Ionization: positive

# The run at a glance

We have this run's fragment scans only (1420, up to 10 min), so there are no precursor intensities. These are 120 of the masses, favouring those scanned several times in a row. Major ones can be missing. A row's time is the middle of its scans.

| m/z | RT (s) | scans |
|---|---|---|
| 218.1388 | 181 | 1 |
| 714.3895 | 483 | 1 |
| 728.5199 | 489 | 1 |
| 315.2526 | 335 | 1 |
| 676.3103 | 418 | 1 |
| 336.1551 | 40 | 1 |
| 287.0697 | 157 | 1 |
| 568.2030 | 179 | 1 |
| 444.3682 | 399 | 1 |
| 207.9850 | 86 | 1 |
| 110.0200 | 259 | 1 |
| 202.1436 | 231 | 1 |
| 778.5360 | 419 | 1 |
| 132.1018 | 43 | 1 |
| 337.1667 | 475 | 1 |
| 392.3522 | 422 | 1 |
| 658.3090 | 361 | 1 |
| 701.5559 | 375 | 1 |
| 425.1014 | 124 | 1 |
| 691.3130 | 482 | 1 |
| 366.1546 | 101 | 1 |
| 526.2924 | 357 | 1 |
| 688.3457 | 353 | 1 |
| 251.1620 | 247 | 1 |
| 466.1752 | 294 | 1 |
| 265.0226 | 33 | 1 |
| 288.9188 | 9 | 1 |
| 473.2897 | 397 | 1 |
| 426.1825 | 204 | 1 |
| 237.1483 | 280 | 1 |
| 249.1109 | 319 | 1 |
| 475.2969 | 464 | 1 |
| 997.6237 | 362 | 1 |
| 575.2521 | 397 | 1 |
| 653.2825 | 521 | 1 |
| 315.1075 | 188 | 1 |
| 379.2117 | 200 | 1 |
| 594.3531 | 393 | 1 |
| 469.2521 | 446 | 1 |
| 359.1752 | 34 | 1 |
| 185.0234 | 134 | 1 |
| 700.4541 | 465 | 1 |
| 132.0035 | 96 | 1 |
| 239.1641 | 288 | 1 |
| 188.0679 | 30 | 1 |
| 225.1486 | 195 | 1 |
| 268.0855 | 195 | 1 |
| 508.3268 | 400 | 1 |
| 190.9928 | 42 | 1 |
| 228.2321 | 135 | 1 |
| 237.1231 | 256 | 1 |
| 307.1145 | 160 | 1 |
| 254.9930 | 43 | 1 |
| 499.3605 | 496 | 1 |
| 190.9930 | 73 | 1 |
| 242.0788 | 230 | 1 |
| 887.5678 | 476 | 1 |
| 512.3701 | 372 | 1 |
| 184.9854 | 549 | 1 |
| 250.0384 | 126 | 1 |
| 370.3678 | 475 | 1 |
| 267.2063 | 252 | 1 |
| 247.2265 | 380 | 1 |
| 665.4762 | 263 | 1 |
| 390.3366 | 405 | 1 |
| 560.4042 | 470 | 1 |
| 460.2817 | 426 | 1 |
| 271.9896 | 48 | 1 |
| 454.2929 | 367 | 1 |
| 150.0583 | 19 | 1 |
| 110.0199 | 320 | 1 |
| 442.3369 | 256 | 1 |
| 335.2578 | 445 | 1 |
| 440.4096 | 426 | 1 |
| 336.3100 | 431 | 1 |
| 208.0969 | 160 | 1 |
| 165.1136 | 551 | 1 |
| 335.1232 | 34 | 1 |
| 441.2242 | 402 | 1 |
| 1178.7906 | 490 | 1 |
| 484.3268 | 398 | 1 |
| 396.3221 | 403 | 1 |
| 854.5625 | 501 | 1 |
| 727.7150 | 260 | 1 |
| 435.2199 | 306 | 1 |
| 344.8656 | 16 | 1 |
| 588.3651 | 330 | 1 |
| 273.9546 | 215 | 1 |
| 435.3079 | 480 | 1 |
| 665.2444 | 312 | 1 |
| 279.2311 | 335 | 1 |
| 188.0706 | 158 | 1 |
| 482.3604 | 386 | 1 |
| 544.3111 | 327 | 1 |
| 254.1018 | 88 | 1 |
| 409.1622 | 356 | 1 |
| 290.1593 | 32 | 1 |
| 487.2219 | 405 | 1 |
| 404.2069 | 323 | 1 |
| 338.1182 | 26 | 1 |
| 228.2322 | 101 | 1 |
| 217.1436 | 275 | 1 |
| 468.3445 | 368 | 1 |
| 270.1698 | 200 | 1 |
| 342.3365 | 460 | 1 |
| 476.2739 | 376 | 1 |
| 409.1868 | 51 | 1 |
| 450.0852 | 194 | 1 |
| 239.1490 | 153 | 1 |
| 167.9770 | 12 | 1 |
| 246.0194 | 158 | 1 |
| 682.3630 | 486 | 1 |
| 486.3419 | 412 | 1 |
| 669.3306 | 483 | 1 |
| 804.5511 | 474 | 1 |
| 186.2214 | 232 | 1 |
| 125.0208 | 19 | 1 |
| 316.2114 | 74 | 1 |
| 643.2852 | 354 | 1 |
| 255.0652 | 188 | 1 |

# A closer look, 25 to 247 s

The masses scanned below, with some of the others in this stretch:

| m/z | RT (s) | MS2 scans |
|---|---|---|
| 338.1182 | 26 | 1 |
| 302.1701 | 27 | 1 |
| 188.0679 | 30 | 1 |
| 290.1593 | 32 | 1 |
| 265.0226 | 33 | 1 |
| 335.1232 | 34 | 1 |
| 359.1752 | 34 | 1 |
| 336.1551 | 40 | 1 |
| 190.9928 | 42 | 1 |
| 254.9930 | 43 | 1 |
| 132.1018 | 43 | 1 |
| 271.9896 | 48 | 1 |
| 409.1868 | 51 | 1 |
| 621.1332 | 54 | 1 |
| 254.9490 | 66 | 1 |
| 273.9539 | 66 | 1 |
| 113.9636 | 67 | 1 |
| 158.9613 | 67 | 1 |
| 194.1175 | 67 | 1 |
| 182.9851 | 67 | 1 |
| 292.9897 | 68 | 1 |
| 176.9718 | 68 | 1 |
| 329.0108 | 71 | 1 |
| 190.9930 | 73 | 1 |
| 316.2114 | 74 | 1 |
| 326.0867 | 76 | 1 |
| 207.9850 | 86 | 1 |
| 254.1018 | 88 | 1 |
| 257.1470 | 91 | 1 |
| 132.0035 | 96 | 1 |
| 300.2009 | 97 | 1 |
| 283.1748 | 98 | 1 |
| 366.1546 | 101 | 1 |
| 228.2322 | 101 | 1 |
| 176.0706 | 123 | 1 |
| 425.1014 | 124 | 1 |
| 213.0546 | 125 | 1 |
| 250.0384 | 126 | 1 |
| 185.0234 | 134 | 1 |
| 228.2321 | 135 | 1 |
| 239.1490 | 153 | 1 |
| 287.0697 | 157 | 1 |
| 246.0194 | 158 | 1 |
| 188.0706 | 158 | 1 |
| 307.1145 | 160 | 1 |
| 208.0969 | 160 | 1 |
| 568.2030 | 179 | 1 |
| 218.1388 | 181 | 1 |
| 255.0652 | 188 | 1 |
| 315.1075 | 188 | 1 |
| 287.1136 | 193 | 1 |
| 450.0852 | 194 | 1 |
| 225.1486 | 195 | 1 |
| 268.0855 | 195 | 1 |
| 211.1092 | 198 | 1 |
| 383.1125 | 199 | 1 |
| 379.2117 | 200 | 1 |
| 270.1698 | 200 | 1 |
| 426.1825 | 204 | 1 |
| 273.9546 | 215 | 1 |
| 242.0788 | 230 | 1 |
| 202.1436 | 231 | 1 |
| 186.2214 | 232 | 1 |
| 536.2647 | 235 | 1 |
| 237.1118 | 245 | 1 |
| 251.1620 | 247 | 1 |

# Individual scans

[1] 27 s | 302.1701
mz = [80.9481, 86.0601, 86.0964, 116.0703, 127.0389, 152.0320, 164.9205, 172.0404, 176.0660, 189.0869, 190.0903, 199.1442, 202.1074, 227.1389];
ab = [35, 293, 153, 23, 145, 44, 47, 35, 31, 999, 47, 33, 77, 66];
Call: C13H24N3O5+; most likely C13H23N3O5 as [M+H]+. No structure assigned. Confidence 0.97.
Peaks:
  86.0601 C4H8NO+
  86.0964 C5H12N+
  127.0389 C6H7O3+
  189.0869 C7H13N2O4+
  202.1074 C9H16NO4+
  227.1389 C11H19N2O3+
Candidates for C13H23N3O5 [M+H]+, with the chance of each:
  CC(C)CC(N)C(=O)N1CC(O)CC1C(=O)NCC(=O)O (in silico) (9%)
  CCC(C)C(N)C(=O)N1CC(O)CC1C(=O)NCC(=O)O (in silico) (6%)
  something else (85%)

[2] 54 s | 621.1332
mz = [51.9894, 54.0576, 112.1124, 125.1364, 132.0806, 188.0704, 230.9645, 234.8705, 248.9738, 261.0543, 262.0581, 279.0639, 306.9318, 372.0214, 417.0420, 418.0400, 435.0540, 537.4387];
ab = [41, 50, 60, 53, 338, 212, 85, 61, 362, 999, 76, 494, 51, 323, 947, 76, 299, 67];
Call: Small ions: 132.0806 C9H10N+, 112.1124 C7H14N+. No formula scored well. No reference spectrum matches.

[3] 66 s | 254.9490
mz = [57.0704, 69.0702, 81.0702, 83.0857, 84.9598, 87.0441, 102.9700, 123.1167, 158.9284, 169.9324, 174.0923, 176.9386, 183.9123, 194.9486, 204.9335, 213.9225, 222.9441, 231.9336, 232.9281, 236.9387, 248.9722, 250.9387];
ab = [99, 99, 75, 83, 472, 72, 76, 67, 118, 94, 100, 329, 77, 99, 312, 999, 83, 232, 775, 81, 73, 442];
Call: Reads as inorganic or metal-containing ion. Confidence 0.80.

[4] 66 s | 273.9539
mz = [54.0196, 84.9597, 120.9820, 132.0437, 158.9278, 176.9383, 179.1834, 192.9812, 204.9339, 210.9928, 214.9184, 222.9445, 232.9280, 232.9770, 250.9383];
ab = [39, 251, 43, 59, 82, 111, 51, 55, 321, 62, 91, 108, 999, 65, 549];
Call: Reads as inorganic or metal-containing ion. Confidence 0.80.

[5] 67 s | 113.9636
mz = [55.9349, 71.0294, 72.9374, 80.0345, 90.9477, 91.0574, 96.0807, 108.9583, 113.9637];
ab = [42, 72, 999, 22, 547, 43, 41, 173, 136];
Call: Reads as iron adduct ion (FeC2H4NO+). Confidence 0.97.

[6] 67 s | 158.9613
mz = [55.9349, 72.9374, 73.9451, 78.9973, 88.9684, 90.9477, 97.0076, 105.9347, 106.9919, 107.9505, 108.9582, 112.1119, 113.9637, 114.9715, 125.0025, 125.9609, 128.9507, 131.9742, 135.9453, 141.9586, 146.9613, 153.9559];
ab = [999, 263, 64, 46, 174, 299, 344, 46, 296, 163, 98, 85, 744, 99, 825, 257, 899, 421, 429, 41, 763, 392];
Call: Reads as salt cluster ion. Confidence 0.80.

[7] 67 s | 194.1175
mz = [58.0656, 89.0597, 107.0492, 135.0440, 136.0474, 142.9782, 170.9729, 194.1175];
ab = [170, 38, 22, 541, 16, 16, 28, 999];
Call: Tentatively (4-carboxyphenyl)methyl-trimethylazanium, C[N+](C)(C)Cc1ccc(C(=O)O)cc1 (C11H16NO2, [M]+). Confidence 0.57.
Peaks:
  58.0656 C3H8N+
  107.0492 C7H7O+
  135.0440 C8H7O2+
  194.1175 C11H16NO2+ (precursor)
Candidates for C11H16NO2 [M]+, with the chance of each:
  (4-carboxyphenyl)methyl-trimethylazanium, C[N+](C)(C)Cc1ccc(C(=O)O)cc1 (57%)
  (3-carboxyphenyl)methyl-trimethylazanium, C[N+](C)(C)Cc1cccc(C(=O)O)c1 (6%)
  something else (37%)

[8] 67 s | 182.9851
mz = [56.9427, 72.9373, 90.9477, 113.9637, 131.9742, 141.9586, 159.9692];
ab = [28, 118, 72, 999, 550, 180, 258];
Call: Reads as inorganic or metal-containing ion. Confidence 0.80.

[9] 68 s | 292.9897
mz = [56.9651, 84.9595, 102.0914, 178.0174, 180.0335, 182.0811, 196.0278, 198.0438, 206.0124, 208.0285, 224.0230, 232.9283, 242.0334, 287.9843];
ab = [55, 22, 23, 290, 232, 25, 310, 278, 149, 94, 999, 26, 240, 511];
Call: Reads as calcium adduct ion (CaC10H9N2O4S+). Confidence 0.65.

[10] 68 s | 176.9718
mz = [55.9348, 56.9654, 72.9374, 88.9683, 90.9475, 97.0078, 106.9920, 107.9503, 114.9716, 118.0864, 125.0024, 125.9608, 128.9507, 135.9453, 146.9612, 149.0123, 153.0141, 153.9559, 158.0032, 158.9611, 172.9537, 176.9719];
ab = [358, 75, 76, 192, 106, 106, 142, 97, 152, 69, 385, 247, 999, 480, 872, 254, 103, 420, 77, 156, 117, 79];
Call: Reads as inorganic or metal-containing ion. Confidence 0.80.

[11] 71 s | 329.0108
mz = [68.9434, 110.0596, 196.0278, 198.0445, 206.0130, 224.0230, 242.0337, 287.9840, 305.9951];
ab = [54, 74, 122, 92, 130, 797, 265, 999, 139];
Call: Tentative formulas, best first: C8H13N2O8S2+ 0.15. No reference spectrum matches.

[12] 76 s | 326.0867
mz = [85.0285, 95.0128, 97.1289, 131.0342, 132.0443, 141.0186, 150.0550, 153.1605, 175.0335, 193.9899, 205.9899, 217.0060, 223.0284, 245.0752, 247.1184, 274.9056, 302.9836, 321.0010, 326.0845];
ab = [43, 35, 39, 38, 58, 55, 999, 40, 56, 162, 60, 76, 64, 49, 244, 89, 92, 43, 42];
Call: The ion is C14H16NO8+. Confidence 0.97.
Peaks:
  85.0285 C4H5O2+
  132.0443 C8H6NO+
  141.0186 C6H5O4+
  150.0550 C8H8NO2+
  326.0845 C14H16NO8+ (precursor)

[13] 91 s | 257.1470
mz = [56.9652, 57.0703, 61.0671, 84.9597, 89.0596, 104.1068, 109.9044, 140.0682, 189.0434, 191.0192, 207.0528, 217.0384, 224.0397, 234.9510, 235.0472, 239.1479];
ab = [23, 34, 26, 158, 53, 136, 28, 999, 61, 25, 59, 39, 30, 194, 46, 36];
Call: The ion is C10H22N2NaO4+. Confidence 0.98.
Peaks:
  89.0596 C4H9O2+
  104.1068 C5H14NO+
  140.0682 C5H11NNaO2+

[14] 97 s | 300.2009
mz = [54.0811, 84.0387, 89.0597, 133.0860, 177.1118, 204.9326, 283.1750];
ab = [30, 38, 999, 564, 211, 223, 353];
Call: Hexaethylene glycol, OCCOCCOCCOCCOCCOCCO; C12H26O7, [M+NH4]+. No standard was run. Confidence 0.93.
Peaks:
  89.0597 C4H9O2+
  133.0860 C6H13O3+
  283.1750 C12H27O7+
Candidates for C12H26O7 [M+NH4]+, with the chance of each:
  Hexaethylene glycol, OCCOCCOCCOCCOCCOCCO (93%)
  something else (7%)

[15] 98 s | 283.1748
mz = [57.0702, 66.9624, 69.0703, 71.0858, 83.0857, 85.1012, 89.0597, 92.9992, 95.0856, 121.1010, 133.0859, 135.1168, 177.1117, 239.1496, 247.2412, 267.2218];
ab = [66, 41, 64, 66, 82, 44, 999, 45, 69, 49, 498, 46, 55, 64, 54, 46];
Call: Appears at about the same time as scan 14, and together they fit one molecule, C12H26O7, as [M+NH4]+ there and [M+H]+ here. The ion is then C12H27O7+.
Peaks:
  57.0702 C4H9+
  69.0703 C5H9+
  71.0858 C5H11+
  83.0857 C6H11+
  85.1012 C6H13+
  89.0597 C4H9O2+
  95.0856 C7H11+
  121.1010 C9H13+
  133.0859 C6H13O3+
  135.1168 C10H15+
  177.1117 C8H17O4+
  239.1496 C10H23O6+

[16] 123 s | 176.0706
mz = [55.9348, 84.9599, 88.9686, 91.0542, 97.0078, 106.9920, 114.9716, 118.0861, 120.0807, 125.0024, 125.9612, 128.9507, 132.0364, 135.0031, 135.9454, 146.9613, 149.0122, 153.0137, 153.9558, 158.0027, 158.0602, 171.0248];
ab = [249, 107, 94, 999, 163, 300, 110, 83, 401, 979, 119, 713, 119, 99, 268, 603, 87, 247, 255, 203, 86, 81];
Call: Best ion formula, uncertain: C10H10NO2+. This ion alone may not settle the call. Much of the strong signal is not assigned to this ion.

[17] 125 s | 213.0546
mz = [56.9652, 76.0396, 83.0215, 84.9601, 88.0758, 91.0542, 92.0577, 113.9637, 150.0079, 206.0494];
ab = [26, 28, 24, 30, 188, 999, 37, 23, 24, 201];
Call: Small ions: 91.0542 C7H7+, 88.0758 C4H10NO+. Possible markers: 91.0542 (benzyl or tropylium). No formula scored well. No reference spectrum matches.

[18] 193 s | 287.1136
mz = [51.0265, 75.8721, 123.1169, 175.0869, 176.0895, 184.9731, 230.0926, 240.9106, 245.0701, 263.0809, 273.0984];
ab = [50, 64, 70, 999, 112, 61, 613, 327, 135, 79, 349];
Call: C14H15N4O3+; most likely C14H14N4O3 as [M+H]+. No structure assigned. Confidence 0.88.
Peaks:
  175.0869 C10H11N2O+
  230.0926 C12H12N3O2+
  273.0984 C13H13N4O3+
Candidates for C14H14N4O3 [M+H]+, with the chance of each:
  10-(methoxymethyl)-7,8-dimethylbenzo[g]pteridine-2,4-dione, COCn1c2nc(=O)[nH]c(=O)c-2nc2cc(C)c(C)cc21 (31%)
  10-(2-hydroxyethyl)-7,8-dimethylbenzo[g]pteridine-2,4-dione, Cc1cc2nc3c(=O)[nH]c(=O)nc-3n(CCO)c2cc1C (8%)
  COCn1c(=O)nc(O)c2nc3cc(C)c(C)cc3nc21 (in silico) (4%)
  Cc1cc2c(cc1C)[n+]([O-])c1c(=O)n(C)c(=O)nc-1n2C (3%)
  something else (54%)

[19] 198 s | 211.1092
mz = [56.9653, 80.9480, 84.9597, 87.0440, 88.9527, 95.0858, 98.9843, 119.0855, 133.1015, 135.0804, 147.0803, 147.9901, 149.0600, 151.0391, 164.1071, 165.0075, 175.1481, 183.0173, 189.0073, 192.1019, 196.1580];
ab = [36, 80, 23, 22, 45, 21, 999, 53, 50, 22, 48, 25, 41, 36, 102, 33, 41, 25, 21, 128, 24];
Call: C8H20O4P+; most likely C8H19O4P as [M+H]+. No structure assigned. Confidence 0.97.
Peaks:
  98.9843 H4O4P+
Candidates for C8H19O4P [M+H]+, with the chance of each:
  Di-n-butyl phosphate, CCCCOP(=O)(O)OCCCC (19%)
  something else (81%)

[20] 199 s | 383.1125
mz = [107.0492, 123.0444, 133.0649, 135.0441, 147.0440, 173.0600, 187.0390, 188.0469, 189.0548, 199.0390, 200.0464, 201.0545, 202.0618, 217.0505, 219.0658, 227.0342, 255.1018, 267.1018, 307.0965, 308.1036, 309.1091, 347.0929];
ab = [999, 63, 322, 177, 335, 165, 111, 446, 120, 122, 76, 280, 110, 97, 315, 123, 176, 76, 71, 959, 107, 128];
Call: Best ion formula, uncertain: C21H19O7+. Confidence 0.69.
Peaks:
  107.0492 C7H7O+
  123.0444 C7H7O2+
  133.0649 C9H9O+
  135.0441 C8H7O2+
  147.0440 C9H7O2+
  173.0600 C11H9O2+
  187.0390 C11H7O3+
  188.0469 C11H8O3+•
  189.0548 C11H9O3+
  199.0390 C12H7O3+
  201.0545 C12H9O3+
  202.0618 C12H10O3+•
  217.0505 C12H9O4+
  219.0658 C12H11O4+
  227.0342 C13H7O4+
  255.1018 C16H15O3+
  267.1018 C17H15O3+
  307.0965 C19H15O4+
  308.1036 C19H16O4+•

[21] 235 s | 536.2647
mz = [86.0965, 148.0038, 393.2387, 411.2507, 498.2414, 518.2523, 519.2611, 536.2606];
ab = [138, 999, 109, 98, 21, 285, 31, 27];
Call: C26H43NNaO7S+; most likely C26H43NO7S as [M+Na]+. No structure assigned. Confidence 0.97.
Peaks:
  86.0965 C5H12N+
  411.2507 C24H36NaO4+
  536.2606 C26H43NNaO7S+ (precursor)

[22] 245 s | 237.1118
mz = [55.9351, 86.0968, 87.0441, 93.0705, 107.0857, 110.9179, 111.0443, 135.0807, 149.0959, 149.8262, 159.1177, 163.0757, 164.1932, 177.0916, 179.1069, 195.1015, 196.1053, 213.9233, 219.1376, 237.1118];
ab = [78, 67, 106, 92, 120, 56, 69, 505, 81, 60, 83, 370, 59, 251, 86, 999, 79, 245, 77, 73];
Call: The ion is C13H17O4+. Confidence 0.97.
Peaks:
  87.0441 C4H7O2+
  93.0705 C7H9+
  107.0857 C8H11+
  111.0443 C6H7O2+
  135.0807 C9H11O+
  149.0959 C10H13O+
  159.1177 C12H15+
  163.0757 C10H11O2+
  177.0916 C11H13O2+
  179.1069 C11H15O2+
  195.1015 C11H15O3+
  237.1118 C13H17O4+ (precursor)

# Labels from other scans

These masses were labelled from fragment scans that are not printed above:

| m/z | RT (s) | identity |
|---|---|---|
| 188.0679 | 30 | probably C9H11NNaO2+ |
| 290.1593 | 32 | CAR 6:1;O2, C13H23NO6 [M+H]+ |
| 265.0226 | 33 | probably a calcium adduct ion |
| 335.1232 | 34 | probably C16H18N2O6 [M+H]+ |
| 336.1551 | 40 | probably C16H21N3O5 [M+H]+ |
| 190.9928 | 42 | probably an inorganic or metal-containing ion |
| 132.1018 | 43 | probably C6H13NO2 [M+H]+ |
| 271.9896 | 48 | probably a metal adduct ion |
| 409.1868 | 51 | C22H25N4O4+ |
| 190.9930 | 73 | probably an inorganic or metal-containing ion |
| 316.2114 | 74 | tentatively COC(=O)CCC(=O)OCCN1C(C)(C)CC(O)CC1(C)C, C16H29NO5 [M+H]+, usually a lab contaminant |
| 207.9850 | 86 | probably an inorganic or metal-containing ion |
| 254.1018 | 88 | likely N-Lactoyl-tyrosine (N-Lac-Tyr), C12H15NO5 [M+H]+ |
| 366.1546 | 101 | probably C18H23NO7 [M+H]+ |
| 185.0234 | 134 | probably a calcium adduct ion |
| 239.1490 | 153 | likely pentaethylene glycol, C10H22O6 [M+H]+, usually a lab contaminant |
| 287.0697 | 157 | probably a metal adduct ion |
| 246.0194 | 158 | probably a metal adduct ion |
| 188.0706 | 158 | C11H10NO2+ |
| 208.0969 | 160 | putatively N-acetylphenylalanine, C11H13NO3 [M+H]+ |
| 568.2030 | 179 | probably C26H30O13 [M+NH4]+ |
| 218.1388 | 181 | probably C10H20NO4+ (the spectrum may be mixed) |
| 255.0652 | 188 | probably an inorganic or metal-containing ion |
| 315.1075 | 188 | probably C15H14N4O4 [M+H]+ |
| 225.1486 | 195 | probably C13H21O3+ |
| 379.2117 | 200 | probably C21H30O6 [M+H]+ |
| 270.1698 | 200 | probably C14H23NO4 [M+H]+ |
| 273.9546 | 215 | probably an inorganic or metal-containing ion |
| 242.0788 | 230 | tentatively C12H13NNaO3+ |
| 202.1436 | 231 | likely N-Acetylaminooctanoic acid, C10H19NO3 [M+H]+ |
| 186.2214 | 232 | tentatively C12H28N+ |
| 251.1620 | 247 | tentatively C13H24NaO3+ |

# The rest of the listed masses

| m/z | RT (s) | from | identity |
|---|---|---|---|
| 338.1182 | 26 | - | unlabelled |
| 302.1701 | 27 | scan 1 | probably C13H23N3O5 [M+H]+ |
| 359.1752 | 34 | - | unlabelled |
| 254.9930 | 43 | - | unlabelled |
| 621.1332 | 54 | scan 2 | unlabelled |
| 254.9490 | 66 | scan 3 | probably an inorganic or metal-containing ion |
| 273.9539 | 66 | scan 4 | probably an inorganic or metal-containing ion |
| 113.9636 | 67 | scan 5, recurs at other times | probably an iron adduct ion (perhaps background, or a peak's tail) |
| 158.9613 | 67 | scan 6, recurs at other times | probably a salt cluster ion (perhaps background, or a peak's tail) |
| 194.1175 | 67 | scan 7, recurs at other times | tentatively (4-carboxyphenyl)methyl-trimethylazanium, C11H16NO2 [M]+, usually a lab contaminant (perhaps background, or a peak's tail) |
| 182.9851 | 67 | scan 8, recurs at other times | probably an inorganic or metal-containing ion (perhaps background, or a peak's tail) |
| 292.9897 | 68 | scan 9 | probably a calcium adduct ion |
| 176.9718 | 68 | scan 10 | probably an inorganic or metal-containing ion |
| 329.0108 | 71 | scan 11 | unlabelled |
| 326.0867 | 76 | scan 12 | C14H16NO8+ |
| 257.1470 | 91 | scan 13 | C10H22N2NaO4+ |
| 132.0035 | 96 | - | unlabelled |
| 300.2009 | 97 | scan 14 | Hexaethylene glycol, C12H26O7 [M+NH4]+, usually a lab contaminant |
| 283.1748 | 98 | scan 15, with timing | probably [M+H]+ of the molecule that gives 300.2009 (Hexaethylene glycol), usually a lab contaminant |
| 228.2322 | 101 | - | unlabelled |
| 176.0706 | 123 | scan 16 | tentatively C10H10NO2+ (the spectrum may be mixed) |
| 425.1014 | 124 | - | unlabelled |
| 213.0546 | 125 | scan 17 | unlabelled |
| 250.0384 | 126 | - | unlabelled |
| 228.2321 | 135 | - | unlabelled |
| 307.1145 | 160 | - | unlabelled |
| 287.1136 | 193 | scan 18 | probably C14H14N4O3 [M+H]+ |
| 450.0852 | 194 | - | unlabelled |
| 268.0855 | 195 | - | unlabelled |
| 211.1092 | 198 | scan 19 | probably C8H19O4P [M+H]+ |
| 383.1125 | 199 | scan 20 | tentatively C21H19O7+ |
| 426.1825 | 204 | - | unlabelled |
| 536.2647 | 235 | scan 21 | probably C26H43NO7S [M+Na]+ |
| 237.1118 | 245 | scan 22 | C13H17O4+ |

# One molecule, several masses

- At 97 s, 2 masses probably come from one molecule, Hexaethylene glycol (C12H26O7), usually a lab contaminant: 300.2009 [M+NH4]+ and 283.1748 [M+H]+.